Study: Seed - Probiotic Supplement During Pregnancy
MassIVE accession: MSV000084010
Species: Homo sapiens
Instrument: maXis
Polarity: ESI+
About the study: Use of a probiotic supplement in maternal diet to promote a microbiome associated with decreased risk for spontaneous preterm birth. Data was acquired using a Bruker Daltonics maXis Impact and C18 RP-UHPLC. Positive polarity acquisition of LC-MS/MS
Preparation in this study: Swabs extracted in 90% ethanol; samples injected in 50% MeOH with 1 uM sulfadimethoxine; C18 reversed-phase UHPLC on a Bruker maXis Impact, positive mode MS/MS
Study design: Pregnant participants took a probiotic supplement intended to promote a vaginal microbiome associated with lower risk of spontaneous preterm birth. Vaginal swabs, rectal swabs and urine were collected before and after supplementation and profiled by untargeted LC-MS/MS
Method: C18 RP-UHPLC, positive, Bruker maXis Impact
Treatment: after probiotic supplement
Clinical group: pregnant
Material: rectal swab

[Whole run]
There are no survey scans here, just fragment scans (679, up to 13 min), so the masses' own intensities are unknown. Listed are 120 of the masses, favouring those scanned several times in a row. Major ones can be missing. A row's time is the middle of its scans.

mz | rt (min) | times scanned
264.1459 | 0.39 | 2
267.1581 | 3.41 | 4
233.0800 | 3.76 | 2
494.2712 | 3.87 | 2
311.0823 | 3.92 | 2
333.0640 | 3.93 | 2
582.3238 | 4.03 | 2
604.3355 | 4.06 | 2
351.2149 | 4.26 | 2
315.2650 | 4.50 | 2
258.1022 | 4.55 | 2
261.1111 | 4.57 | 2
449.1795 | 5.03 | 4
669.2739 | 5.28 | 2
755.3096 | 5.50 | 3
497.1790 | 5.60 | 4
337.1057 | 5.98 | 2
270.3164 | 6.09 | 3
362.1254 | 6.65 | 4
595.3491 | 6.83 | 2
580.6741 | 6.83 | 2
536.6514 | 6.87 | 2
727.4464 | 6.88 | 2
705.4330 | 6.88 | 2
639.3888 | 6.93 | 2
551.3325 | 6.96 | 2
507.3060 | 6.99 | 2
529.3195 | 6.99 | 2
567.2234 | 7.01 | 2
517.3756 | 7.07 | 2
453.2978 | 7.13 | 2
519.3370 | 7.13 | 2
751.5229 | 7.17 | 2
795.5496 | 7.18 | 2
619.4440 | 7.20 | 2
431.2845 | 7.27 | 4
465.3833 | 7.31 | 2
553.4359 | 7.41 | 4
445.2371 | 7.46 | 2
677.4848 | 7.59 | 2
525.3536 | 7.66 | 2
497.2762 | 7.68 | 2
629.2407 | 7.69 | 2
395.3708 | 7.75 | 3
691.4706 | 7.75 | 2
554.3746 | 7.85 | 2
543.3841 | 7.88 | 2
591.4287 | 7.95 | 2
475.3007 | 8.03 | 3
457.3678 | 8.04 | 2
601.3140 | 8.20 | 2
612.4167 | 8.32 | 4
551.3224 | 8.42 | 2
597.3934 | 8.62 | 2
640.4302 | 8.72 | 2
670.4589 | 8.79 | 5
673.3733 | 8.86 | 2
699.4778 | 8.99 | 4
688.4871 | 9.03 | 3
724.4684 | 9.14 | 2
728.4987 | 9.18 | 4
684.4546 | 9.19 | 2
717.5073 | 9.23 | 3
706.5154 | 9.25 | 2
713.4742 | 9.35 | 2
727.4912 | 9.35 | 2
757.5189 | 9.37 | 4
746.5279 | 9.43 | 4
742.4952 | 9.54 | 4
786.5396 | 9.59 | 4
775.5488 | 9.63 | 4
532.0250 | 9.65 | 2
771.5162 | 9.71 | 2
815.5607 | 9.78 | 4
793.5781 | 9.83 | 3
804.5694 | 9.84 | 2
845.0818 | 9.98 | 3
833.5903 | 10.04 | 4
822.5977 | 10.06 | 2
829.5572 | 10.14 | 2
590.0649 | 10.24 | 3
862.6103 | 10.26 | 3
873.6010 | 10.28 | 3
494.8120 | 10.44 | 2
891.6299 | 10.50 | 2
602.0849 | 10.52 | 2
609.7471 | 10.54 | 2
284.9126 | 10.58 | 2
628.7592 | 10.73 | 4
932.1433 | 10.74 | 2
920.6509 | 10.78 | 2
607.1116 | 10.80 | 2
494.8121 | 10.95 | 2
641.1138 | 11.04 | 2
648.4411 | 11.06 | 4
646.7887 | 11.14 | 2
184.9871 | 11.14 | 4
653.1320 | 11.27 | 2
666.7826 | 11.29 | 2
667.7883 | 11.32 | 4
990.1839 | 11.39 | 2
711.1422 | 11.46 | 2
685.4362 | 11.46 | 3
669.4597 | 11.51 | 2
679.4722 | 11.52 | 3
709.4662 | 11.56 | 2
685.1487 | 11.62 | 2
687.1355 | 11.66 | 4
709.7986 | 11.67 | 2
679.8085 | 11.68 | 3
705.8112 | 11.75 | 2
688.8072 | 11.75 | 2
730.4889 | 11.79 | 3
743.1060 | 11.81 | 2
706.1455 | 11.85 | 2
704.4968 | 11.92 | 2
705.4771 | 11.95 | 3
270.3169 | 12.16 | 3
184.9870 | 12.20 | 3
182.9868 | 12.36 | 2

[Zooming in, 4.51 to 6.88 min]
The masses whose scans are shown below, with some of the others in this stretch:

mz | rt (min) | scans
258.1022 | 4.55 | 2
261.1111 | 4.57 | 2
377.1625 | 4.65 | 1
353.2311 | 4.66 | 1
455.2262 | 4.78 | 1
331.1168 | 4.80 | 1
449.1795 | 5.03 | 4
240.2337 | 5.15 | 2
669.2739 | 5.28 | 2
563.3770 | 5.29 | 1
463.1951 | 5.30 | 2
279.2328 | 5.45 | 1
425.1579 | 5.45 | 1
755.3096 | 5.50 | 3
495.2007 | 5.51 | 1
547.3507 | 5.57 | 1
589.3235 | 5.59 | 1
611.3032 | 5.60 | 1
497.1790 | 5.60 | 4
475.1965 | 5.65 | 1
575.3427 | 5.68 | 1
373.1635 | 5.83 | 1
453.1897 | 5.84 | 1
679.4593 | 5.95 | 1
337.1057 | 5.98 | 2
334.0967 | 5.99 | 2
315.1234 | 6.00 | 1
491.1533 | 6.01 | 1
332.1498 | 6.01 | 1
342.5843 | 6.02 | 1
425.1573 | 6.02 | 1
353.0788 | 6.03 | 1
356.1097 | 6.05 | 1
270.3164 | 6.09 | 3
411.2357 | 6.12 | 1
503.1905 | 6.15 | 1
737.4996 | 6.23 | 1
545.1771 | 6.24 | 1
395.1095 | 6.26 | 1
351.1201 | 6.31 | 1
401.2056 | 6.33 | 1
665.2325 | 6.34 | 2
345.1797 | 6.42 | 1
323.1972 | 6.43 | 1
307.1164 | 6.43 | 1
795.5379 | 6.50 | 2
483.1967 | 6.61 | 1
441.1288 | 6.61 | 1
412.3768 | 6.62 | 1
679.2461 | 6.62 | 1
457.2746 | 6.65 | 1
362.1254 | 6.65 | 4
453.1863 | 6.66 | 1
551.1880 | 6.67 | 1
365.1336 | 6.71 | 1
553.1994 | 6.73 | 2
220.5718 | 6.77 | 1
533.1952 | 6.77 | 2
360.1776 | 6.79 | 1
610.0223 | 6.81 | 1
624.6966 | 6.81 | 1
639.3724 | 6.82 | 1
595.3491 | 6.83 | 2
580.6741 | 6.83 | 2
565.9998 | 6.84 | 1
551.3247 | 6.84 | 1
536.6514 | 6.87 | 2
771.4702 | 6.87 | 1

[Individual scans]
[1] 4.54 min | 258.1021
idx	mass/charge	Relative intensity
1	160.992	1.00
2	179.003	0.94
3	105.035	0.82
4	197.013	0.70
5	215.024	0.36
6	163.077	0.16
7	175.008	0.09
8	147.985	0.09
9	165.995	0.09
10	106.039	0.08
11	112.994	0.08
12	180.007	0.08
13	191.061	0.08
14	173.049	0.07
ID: Likely metal adduct ion. (p = 0.55)

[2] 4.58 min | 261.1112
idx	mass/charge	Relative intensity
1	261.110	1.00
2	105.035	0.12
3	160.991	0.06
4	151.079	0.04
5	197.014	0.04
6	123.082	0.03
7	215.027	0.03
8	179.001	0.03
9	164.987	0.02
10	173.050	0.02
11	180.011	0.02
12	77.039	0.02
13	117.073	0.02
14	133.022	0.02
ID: The ion is C13H18NaO4+. Another ion of the same compound would help confirm this.

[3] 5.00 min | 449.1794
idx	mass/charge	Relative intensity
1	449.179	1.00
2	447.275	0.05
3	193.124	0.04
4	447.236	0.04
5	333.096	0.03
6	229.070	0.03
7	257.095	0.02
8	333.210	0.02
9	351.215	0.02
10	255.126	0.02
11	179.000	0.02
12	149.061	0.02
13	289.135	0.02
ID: Ion formula probably C21H30NaO9+. This scan alone may not settle the call. (p = 0.69).
Peak assignments:
- 149.061 = C9H9O2+
- 193.124 = C12H17O2+
- 255.126 = C13H19O5+
- 333.096 = C15H18NaO7+
- 449.179 = C21H30NaO9+ precursor

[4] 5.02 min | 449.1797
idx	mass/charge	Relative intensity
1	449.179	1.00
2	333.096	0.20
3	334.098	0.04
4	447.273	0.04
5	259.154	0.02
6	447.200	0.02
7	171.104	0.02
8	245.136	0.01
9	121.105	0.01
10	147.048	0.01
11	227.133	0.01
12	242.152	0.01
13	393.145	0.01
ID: Ion formula probably C21H30NaO9+. This scan alone may not settle the call. (p = 0.70).
Peak assignments:
- 333.096 = C15H18NaO7+
- 449.179 = C21H30NaO9+ precursor

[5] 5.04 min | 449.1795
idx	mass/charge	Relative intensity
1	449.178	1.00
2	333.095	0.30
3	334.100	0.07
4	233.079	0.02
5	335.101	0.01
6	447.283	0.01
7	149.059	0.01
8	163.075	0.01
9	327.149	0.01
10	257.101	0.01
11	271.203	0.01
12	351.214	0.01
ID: Ion formula probably C21H30NaO9+. This scan alone may not settle the call. (p = 0.70).
Peak assignments:
- 333.095 = C15H18NaO7+
- 449.178 = C21H30NaO9+ precursor

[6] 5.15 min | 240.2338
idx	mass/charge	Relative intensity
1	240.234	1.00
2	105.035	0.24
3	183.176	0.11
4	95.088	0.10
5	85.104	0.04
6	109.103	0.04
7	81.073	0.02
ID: The ion is C15H30NO+.

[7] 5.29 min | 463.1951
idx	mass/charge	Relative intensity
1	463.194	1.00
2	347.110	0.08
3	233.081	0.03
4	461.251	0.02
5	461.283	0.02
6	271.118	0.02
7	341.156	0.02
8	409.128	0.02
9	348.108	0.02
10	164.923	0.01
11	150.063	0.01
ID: Ion C22H32NaO9+, likely [M+Na]+ of C22H32O9; structure open. This scan alone may not settle the call. (p = 0.83).
Peak assignments:
- 347.110 = C16H20NaO7+
- 463.194 = C22H32NaO9+ precursor

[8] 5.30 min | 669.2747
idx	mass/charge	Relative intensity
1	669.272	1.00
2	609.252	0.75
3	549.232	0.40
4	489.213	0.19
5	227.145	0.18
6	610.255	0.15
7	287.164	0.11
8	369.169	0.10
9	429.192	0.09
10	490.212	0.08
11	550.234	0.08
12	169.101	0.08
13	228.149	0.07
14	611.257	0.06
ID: Neutral losses: C2H4O2 to 609.252, C6H12O6 to 489.213.

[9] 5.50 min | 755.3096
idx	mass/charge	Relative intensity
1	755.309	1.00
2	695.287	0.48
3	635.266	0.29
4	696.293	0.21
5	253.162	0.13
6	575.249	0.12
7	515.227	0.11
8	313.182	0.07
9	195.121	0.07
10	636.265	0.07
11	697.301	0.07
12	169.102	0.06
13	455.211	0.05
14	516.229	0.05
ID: Ion formula probably C34H52NaO17+. (p = 0.67).
Peak assignments:
- 169.102 = C13H13+
- 313.182 = C20H25O3+
- 575.249 = C28H40NaO11+
- 695.287 = C32H48NaO15+ (C2H4O2 lost)
- 755.309 = C34H52NaO17+ precursor

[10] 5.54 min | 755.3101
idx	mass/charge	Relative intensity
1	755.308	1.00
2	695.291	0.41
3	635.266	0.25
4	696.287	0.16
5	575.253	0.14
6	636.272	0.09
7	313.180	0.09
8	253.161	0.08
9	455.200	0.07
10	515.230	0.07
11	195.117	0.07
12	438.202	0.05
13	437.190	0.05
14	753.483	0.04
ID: Ion formula probably C34H52NaO17+. (p = 0.67).
Peak assignments:
- 253.161 = C18H21O+
- 455.200 = C24H32NaO7+
- 695.291 = C32H48NaO15+ (C2H4O2 lost)
- 755.308 = C34H52NaO17+ precursor

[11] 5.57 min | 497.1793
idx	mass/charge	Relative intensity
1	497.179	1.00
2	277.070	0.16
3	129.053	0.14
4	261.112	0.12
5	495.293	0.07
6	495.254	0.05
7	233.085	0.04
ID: Ion C25H30NaO9+, likely [M+Na]+ of C25H30O9; structure open. (p = 0.86) Class: Benzene and substituted derivatives. This scan alone may not settle the call.

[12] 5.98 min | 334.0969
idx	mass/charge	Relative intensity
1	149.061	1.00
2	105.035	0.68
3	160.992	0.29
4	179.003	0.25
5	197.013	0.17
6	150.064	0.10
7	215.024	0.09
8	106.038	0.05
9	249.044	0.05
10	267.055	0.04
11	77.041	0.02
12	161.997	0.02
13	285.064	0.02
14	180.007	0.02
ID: Ranked ion formulas (unconfirmed): C11H21NNaO7S+, score 0.10.

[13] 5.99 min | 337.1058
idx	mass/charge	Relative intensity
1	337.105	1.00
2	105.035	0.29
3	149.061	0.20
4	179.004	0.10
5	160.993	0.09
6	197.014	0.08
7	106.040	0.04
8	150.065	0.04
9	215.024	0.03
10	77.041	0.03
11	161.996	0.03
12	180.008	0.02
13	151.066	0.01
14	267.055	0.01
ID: Likely Diethylene glycol dibenzoate, O=C(OCCOCCOC(=O)c1ccccc1)c1ccccc1 (C18H18O5, [M+Na]+). (p = 0.87).
Ranked candidates for C18H18O5 [M+Na]+:
- Diethylene glycol dibenzoate, O=C(OCCOCCOC(=O)c1ccccc1)c1ccccc1: 87%
- other: 13%
Peak assignments:
- 105.035 = C7H5O+ benzoyl
- 149.061 = C9H9O2+ (*CCOC(=O)c1ccccc1)
- 337.105 = C18H18NaO5+ precursor

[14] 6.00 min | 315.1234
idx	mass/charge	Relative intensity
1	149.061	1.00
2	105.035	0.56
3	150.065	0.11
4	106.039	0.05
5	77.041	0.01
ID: Appears at about the same time as scan 13, and the two masses fit one molecule, C18H18O5, as [M+Na]+ there and [M+H]+ here. Likely Diethylene glycol dibenzoate, O=C(OCCOCCOC(=O)c1ccccc1)c1ccccc1 or a close isomer (C18H18O5, [M+H]+). (p = 0.89).
Ranked candidates for C18H18O5 [M+H]+:
- Diethylene glycol dibenzoate, O=C(OCCOCCOC(=O)c1ccccc1)c1ccccc1: 42%
- other: 58%
Peak assignments:
- 105.035 = C7H5O+
- 149.061 = C9H9O2+

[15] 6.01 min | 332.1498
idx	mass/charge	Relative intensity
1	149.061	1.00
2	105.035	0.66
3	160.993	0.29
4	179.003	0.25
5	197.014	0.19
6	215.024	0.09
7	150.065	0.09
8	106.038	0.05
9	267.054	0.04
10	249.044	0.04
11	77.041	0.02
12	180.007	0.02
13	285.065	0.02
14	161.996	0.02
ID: Elutes with scan 13, and the two masses fit one molecule, C18H18O5, as [M+Na]+ there and [M+NH4]+ here. Likely Diethylene glycol dibenzoate, O=C(OCCOCCOC(=O)c1ccccc1)c1ccccc1 (C18H18O5, [M+NH4]+). (p = 0.88). Class: Benzene and substituted derivatives.
Ranked candidates for C18H18O5 [M+NH4]+:
- Diethylene glycol dibenzoate, O=C(OCCOCCOC(=O)c1ccccc1)c1ccccc1: 88%
- other: 12%
Peak assignments:
- 105.035 = C7H5O+ benzoyl
- 149.061 = C9H9O2+ (*CCOC(=O)c1ccccc1)

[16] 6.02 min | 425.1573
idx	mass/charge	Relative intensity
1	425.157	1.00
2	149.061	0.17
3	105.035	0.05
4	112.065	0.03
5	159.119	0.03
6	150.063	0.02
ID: Tentatively 2-[2-[2-(2-benzoyloxyethoxy)ethoxy]ethoxy]ethyl benzoate, O=C(OCCOCCOCCOCCOC(=O)c1ccccc1)c1ccccc1 (C22H26O7, [M+Na]+). (p = 0.54). Class: Benzene and substituted derivatives.
Ranked candidates for C22H26O7 [M+Na]+:
- 2-[2-[2-(2-benzoyloxyethoxy)ethoxy]ethoxy]ethyl benzoate, O=C(OCCOCCOCCOCCOC(=O)c1ccccc1)c1ccccc1: 54%
- other: 46%
Peak assignments:
- 105.035 = C7H5O+
- 149.061 = C9H9O2+
- 425.157 = C22H26NaO7+ precursor

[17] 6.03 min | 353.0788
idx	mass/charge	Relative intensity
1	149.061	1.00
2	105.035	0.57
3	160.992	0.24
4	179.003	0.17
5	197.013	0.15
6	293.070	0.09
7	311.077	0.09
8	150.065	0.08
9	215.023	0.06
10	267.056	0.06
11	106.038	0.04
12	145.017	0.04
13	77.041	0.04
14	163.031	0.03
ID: Comes out with scan 13, and together they fit one molecule, C18H18O5, as [M+Na]+ there and [M+K]+ here. Likely Diethylene glycol dibenzoate, O=C(OCCOCCOC(=O)c1ccccc1)c1ccccc1 (C18H18O5, [M+K]+). (p = 0.87). Class: Benzene and substituted derivatives.
Ranked candidates for C18H18O5 [M+K]+:
- Diethylene glycol dibenzoate, O=C(OCCOCCOC(=O)c1ccccc1)c1ccccc1: 87%
- other: 13%
Peak assignments:
- 105.035 = C7H5O+ benzoyl
- 149.061 = C9H9O2+ (*CCOC(=O)c1ccccc1)

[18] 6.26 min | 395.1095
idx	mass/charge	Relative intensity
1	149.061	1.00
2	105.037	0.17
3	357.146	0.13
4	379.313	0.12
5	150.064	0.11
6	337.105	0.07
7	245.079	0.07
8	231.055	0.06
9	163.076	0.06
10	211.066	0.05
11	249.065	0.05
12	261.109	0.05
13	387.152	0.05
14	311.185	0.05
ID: Ion formula probably C20H20NaO7+. (p = 0.68).
Ranked candidates for C20H20O7 [M+Na]+:
- O=C(COCCOC(=O)c1ccccc1)OCCOC(=O)c1ccccc1 (in silico): 15%
- other: 85%
Peak assignments:
- 149.061 = C9H9O2+
- 163.076 = C10H11O2+

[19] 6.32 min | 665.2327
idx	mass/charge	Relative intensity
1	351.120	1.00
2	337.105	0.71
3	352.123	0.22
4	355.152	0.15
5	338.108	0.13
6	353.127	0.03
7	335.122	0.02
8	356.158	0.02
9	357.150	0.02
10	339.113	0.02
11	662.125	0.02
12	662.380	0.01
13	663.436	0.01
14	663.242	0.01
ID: Ranked ion formulas (unconfirmed): C28H41O18+, score 0.23.

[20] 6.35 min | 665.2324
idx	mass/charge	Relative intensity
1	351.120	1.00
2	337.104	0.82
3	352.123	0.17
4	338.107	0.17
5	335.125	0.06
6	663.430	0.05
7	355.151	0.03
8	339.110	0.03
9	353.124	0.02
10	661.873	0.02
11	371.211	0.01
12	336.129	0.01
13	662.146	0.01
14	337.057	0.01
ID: Ranked ion formulas (unconfirmed): C28H41O18+, score 0.23.

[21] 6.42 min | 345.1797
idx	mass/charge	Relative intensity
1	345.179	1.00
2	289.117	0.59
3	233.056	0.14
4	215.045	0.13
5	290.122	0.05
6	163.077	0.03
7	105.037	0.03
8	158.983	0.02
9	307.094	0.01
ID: Ion C15H31NaO5P+, likely [M+Na]+ of C15H31O5P; structure open. (p = 0.78). Class: Organic phosphonic acids and derivatives.
Ranked candidates for C15H31O5P [M+Na]+:
- butyl 3-dibutoxyphosphorylpropanoate, CCCCOC(=O)CCP(=O)(OCCCC)OCCCC: 46%
- butyl 2-dibutoxyphosphorylpropanoate, CCCCOC(=O)C(C)P(=O)(OCCCC)OCCCC: 7%
- other: 47%
Peak assignments:
- 163.077 = C10H11O2+
- 215.045 = C7H13NaO4P+
- 233.056 = C7H15NaO5P+
- 289.117 = C11H23NaO5P+ (C4H8 lost)
- 345.179 = C15H31NaO5P+ precursor

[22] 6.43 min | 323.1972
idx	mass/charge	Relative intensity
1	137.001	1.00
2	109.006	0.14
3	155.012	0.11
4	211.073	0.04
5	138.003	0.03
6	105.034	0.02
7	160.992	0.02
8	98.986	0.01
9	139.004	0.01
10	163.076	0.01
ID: Appears at about the same time as scan 21, and the two masses fit one molecule, C15H31O5P, as [M+Na]+ there and [M+H]+ here. Likely butyl 3-dibutoxyphosphorylpropanoate, CCCCOC(=O)CCP(=O)(OCCCC)OCCCC (C15H31O5P, [M+H]+). (p = 0.72). Class: Organic phosphonic acids and derivatives.
Ranked candidates for C15H31O5P [M+H]+:
- butyl 3-dibutoxyphosphorylpropanoate, CCCCOC(=O)CCP(=O)(OCCCC)OCCCC: 72%
- other: 28%
Peak assignments:
- 109.006 = C2H6O3P+
- 137.001 = C3H6O4P+

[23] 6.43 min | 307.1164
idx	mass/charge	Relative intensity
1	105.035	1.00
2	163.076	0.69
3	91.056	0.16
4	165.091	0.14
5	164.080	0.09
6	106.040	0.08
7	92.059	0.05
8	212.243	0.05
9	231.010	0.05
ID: Ranked ion formulas (unconfirmed): C14H20NaO6+, score 0.11.

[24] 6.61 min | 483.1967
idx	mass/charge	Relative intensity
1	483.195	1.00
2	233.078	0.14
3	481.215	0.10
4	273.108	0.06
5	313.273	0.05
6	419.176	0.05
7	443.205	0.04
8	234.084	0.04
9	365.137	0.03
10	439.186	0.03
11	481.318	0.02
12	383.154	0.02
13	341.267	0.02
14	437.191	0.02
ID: Neutral losses: CH2O2 to 437.191, CH2O2 + H2O to 419.176.

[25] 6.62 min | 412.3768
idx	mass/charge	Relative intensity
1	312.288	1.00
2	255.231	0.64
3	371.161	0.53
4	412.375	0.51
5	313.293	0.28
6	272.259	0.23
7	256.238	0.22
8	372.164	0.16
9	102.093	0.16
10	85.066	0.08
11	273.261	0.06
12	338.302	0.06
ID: Ion C25H50NO3+, likely [M+H]+ of C25H49NO3; structure open. (p = 0.80). Class: Fatty Acyls.
Ranked candidates for C25H49NO3 [M+H]+:
- CCCCCCCCCCCCCC(=O)OCCN1C(C)(C)CC(O)CC1(C)C (in silico): 20%
- other: 80%
Peak assignments:
- 85.066 = C5H9O+
- 102.093 = C5H12NO+
- 255.231 = C16H31O2+
- 272.259 = C16H34NO2+
- 312.288 = C19H38NO2+
- 412.375 = C25H50NO3+ precursor

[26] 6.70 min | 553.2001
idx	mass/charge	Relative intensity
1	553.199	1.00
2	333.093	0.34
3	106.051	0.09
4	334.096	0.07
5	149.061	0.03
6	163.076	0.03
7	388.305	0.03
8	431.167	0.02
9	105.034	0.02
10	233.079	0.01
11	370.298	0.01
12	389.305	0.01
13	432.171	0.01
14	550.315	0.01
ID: Ion formula probably C30H31O10+. The selected precursor is its M+2 isotope peak.

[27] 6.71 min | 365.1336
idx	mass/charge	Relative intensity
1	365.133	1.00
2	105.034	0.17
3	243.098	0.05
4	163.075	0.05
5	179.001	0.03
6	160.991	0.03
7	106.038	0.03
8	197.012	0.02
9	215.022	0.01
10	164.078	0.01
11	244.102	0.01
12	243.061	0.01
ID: Tentatively Di(propylene glycol) dibenzoate, CC(COCC(C)OC(=O)c1ccccc1)OC(=O)c1ccccc1 (C20H22O5, [M+Na]+). (p = 0.55).
Ranked candidates for C20H22O5 [M+Na]+:
- Di(propylene glycol) dibenzoate, CC(COCC(C)OC(=O)c1ccccc1)OC(=O)c1ccccc1: 55%
- 2-(2-benzoyloxypropoxy)propyl benzoate, CC(COC(=O)c1ccccc1)OCC(C)OC(=O)c1ccccc1: 16%
- 2-(1-benzoyloxypropan-2-yloxy)propyl benzoate, CC(COC(=O)c1ccccc1)OC(C)COC(=O)c1ccccc1: 7%
- other: 22%
Peak assignments:
- 105.034 = C7H5O+
- 243.098 = C13H16NaO3+
- 365.133 = C20H22NaO5+ precursor

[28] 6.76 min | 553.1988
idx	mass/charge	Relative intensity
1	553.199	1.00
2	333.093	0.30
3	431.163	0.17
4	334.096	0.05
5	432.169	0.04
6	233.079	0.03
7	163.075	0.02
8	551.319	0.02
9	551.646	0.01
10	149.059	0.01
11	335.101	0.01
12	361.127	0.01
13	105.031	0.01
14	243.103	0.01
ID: Ion formula probably C28H34NaO10+. This scan alone may not settle the call. (p = 0.72).
Peak assignments:
- 333.093 = C15H18NaO7+
- 431.163 = C21H28NaO8+
- 553.199 = C28H34NaO10+ precursor

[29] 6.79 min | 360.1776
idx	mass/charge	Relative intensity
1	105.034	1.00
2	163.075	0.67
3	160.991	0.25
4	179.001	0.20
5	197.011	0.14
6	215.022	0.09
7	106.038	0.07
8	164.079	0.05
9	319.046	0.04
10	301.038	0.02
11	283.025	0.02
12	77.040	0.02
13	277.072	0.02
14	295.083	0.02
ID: Elutes with scan 27, and the two masses fit one molecule, C20H22O5, as [M+Na]+ there and [M+NH4]+ here. Tentatively Di(propylene glycol) dibenzoate, CC(COCC(C)OC(=O)c1ccccc1)OC(=O)c1ccccc1 (C20H22O5, [M+NH4]+). (p = 0.60). Class: Benzene and substituted derivatives.
Ranked candidates for C20H22O5 [M+NH4]+:
- Di(propylene glycol) dibenzoate, CC(COCC(C)OC(=O)c1ccccc1)OC(=O)c1ccccc1: 60%
- 2-(2-benzoyloxypropoxy)propyl benzoate, CC(COC(=O)c1ccccc1)OCC(C)OC(=O)c1ccccc1: 14%
- 2-(1-benzoyloxypropan-2-yloxy)propyl benzoate, CC(COC(=O)c1ccccc1)OC(C)COC(=O)c1ccccc1: 6%
- 3-(3-benzoyloxypropoxy)propyl benzoate, O=C(OCCCOCCCOC(=O)c1ccccc1)c1ccccc1: 4%
- other: 16%
Peak assignments:
- 105.034 = C7H5O+
- 163.075 = C10H11O2+

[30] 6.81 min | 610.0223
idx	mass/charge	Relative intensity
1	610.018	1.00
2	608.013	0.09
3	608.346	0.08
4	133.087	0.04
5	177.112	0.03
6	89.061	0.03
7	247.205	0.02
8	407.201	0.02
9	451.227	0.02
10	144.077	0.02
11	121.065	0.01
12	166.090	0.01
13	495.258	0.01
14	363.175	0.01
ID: Fragments with one fitting formula: 89.061 C4H9O2+.

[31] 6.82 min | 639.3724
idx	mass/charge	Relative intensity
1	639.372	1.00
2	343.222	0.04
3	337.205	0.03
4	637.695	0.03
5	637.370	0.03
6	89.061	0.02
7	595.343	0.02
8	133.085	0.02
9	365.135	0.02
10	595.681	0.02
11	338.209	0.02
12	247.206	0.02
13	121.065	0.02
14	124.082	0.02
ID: Fragments with one fitting formula: 89.061 C4H9O2+.

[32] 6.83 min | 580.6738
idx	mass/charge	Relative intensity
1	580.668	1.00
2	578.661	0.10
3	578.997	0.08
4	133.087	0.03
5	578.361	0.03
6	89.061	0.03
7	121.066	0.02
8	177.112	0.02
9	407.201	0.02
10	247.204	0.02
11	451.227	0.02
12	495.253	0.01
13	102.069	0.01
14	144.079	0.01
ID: Fragments with one fitting formula: 89.061 C4H9O2+.

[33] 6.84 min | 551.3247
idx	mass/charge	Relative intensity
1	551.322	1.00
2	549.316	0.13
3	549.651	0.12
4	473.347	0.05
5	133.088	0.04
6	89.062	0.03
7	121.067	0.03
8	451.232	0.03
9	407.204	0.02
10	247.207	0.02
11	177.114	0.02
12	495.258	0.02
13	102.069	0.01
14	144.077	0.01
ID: Neutral losses: C4H8 to 495.258. Fragments with one fitting formula: 89.062 C4H9O2+.

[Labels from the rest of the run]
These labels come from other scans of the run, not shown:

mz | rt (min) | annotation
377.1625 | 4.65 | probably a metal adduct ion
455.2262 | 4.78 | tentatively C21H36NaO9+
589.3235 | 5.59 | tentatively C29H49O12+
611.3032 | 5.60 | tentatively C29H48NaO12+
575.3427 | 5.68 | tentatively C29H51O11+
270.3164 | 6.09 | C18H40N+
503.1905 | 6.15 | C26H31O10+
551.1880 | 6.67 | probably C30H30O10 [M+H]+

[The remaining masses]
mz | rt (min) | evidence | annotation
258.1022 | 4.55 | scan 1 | probably a metal adduct ion
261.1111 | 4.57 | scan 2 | probably C13H18NaO4+
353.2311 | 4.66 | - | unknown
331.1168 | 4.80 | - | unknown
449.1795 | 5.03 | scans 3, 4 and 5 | tentatively C21H30NaO9+
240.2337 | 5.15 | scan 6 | probably C15H30NO+
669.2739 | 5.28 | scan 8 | unknown
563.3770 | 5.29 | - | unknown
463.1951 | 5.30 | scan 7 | probably C22H32O9 [M+Na]+
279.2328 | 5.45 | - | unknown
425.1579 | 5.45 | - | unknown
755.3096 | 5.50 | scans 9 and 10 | tentatively C34H52NaO17+
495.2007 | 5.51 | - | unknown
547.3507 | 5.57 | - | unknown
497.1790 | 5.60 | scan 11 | probably C25H30O9 [M+Na]+
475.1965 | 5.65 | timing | probably [M+H]+ of the molecule that gives 497.1790 (C25H30O9)
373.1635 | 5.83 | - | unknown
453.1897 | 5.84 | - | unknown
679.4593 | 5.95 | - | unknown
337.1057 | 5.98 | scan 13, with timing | probably [M+Na]+ of the molecule that gives 315.1234 (likely Diethylene glycol dibenzoate or an isomer), usually a lab contaminant
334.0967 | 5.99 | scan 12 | unknown
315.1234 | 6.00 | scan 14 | likely Diethylene glycol dibenzoate or an isomer, C18H18O5 [M+H]+, usually a lab contaminant
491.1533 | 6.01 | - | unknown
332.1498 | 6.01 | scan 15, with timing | probably [M+NH4]+ of the molecule that gives 315.1234 (likely Diethylene glycol dibenzoate or an isomer), usually a lab contaminant
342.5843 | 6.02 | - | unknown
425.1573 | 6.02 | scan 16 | tentatively 2-[2-[2-(2-benzoyloxyethoxy)ethoxy]ethoxy]ethyl benzoate, C22H26O7 [M+Na]+, usually a lab contaminant
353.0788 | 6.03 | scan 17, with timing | probably [M+K]+ of the molecule that gives 315.1234 (likely Diethylene glycol dibenzoate or an isomer), usually a lab contaminant
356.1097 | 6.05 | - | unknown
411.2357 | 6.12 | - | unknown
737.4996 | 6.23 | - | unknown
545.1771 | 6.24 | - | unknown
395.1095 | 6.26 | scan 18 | tentatively C20H20NaO7+
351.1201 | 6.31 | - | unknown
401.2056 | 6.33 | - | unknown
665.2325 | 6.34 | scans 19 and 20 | unknown
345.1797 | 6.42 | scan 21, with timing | probably [M+Na]+ of the molecule that gives 323.1972 (likely butyl 3-dibutoxyphosphorylpropanoate), usually a lab contaminant
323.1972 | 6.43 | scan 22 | likely butyl 3-dibutoxyphosphorylpropanoate, C15H31O5P [M+H]+, usually a lab contaminant
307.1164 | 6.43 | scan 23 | unknown
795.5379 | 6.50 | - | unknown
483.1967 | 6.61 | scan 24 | unknown
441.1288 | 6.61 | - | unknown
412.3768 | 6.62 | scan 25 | probably C25H49NO3 [M+H]+
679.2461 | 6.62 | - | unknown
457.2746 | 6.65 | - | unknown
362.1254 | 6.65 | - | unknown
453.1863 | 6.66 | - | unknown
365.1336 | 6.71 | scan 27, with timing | probably [M+Na]+ of the molecule that gives 360.1776 (tentatively Di(propylene glycol) dibenzoate), usually a lab contaminant
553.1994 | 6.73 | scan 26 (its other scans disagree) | perhaps an isotope peak of C30H31O10+
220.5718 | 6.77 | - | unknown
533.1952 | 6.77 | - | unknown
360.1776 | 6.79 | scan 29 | tentatively Di(propylene glycol) dibenzoate, C20H22O5 [M+NH4]+, usually a lab contaminant
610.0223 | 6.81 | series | likely a PEG-type polymer or detergent, in a series with steps of C2H4O
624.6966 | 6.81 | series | likely a PEG-type polymer or detergent, in a series with steps of C2H4O
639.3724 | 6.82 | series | likely a PEG-type polymer or detergent, in a series with steps of C2H4O
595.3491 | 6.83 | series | likely a PEG-type polymer or detergent, in a series with steps of C2H4O
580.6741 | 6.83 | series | likely a PEG-type polymer or detergent, in a series with steps of C2H4O
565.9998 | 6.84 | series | likely a PEG-type polymer or detergent, in a series with steps of C2H4O
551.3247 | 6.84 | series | likely a PEG-type polymer or detergent, in a series with steps of C2H4O
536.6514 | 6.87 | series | likely a PEG-type polymer or detergent, in a series with steps of C2H4O
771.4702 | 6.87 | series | likely a PEG-type polymer or detergent, in a series with steps of C2H4O

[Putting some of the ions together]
- At 5.60 min, 2 masses probably come from one molecule, C25H30O9: 497.1790 [M+Na]+ and 475.1965 [M+H]+.
- At 6.00 min, 4 masses probably come from one molecule, likely Diethylene glycol dibenzoate or an isomer (C18H18O5), usually a lab contaminant: 315.1234 [M+H]+, 337.1057 [M+Na]+, 332.1498 [M+NH4]+ and 353.0788 [M+K]+.
- At 6.43 min, 2 masses probably come from one molecule, likely butyl 3-dibutoxyphosphorylpropanoate (C15H31O5P), usually a lab contaminant: 323.1972 [M+H]+ and 345.1797 [M+Na]+.
- At 6.79 min, 2 masses probably come from one molecule, tentatively Di(propylene glycol) dibenzoate (C20H22O5), usually a lab contaminant: 360.1776 [M+NH4]+ and 365.1336 [M+Na]+.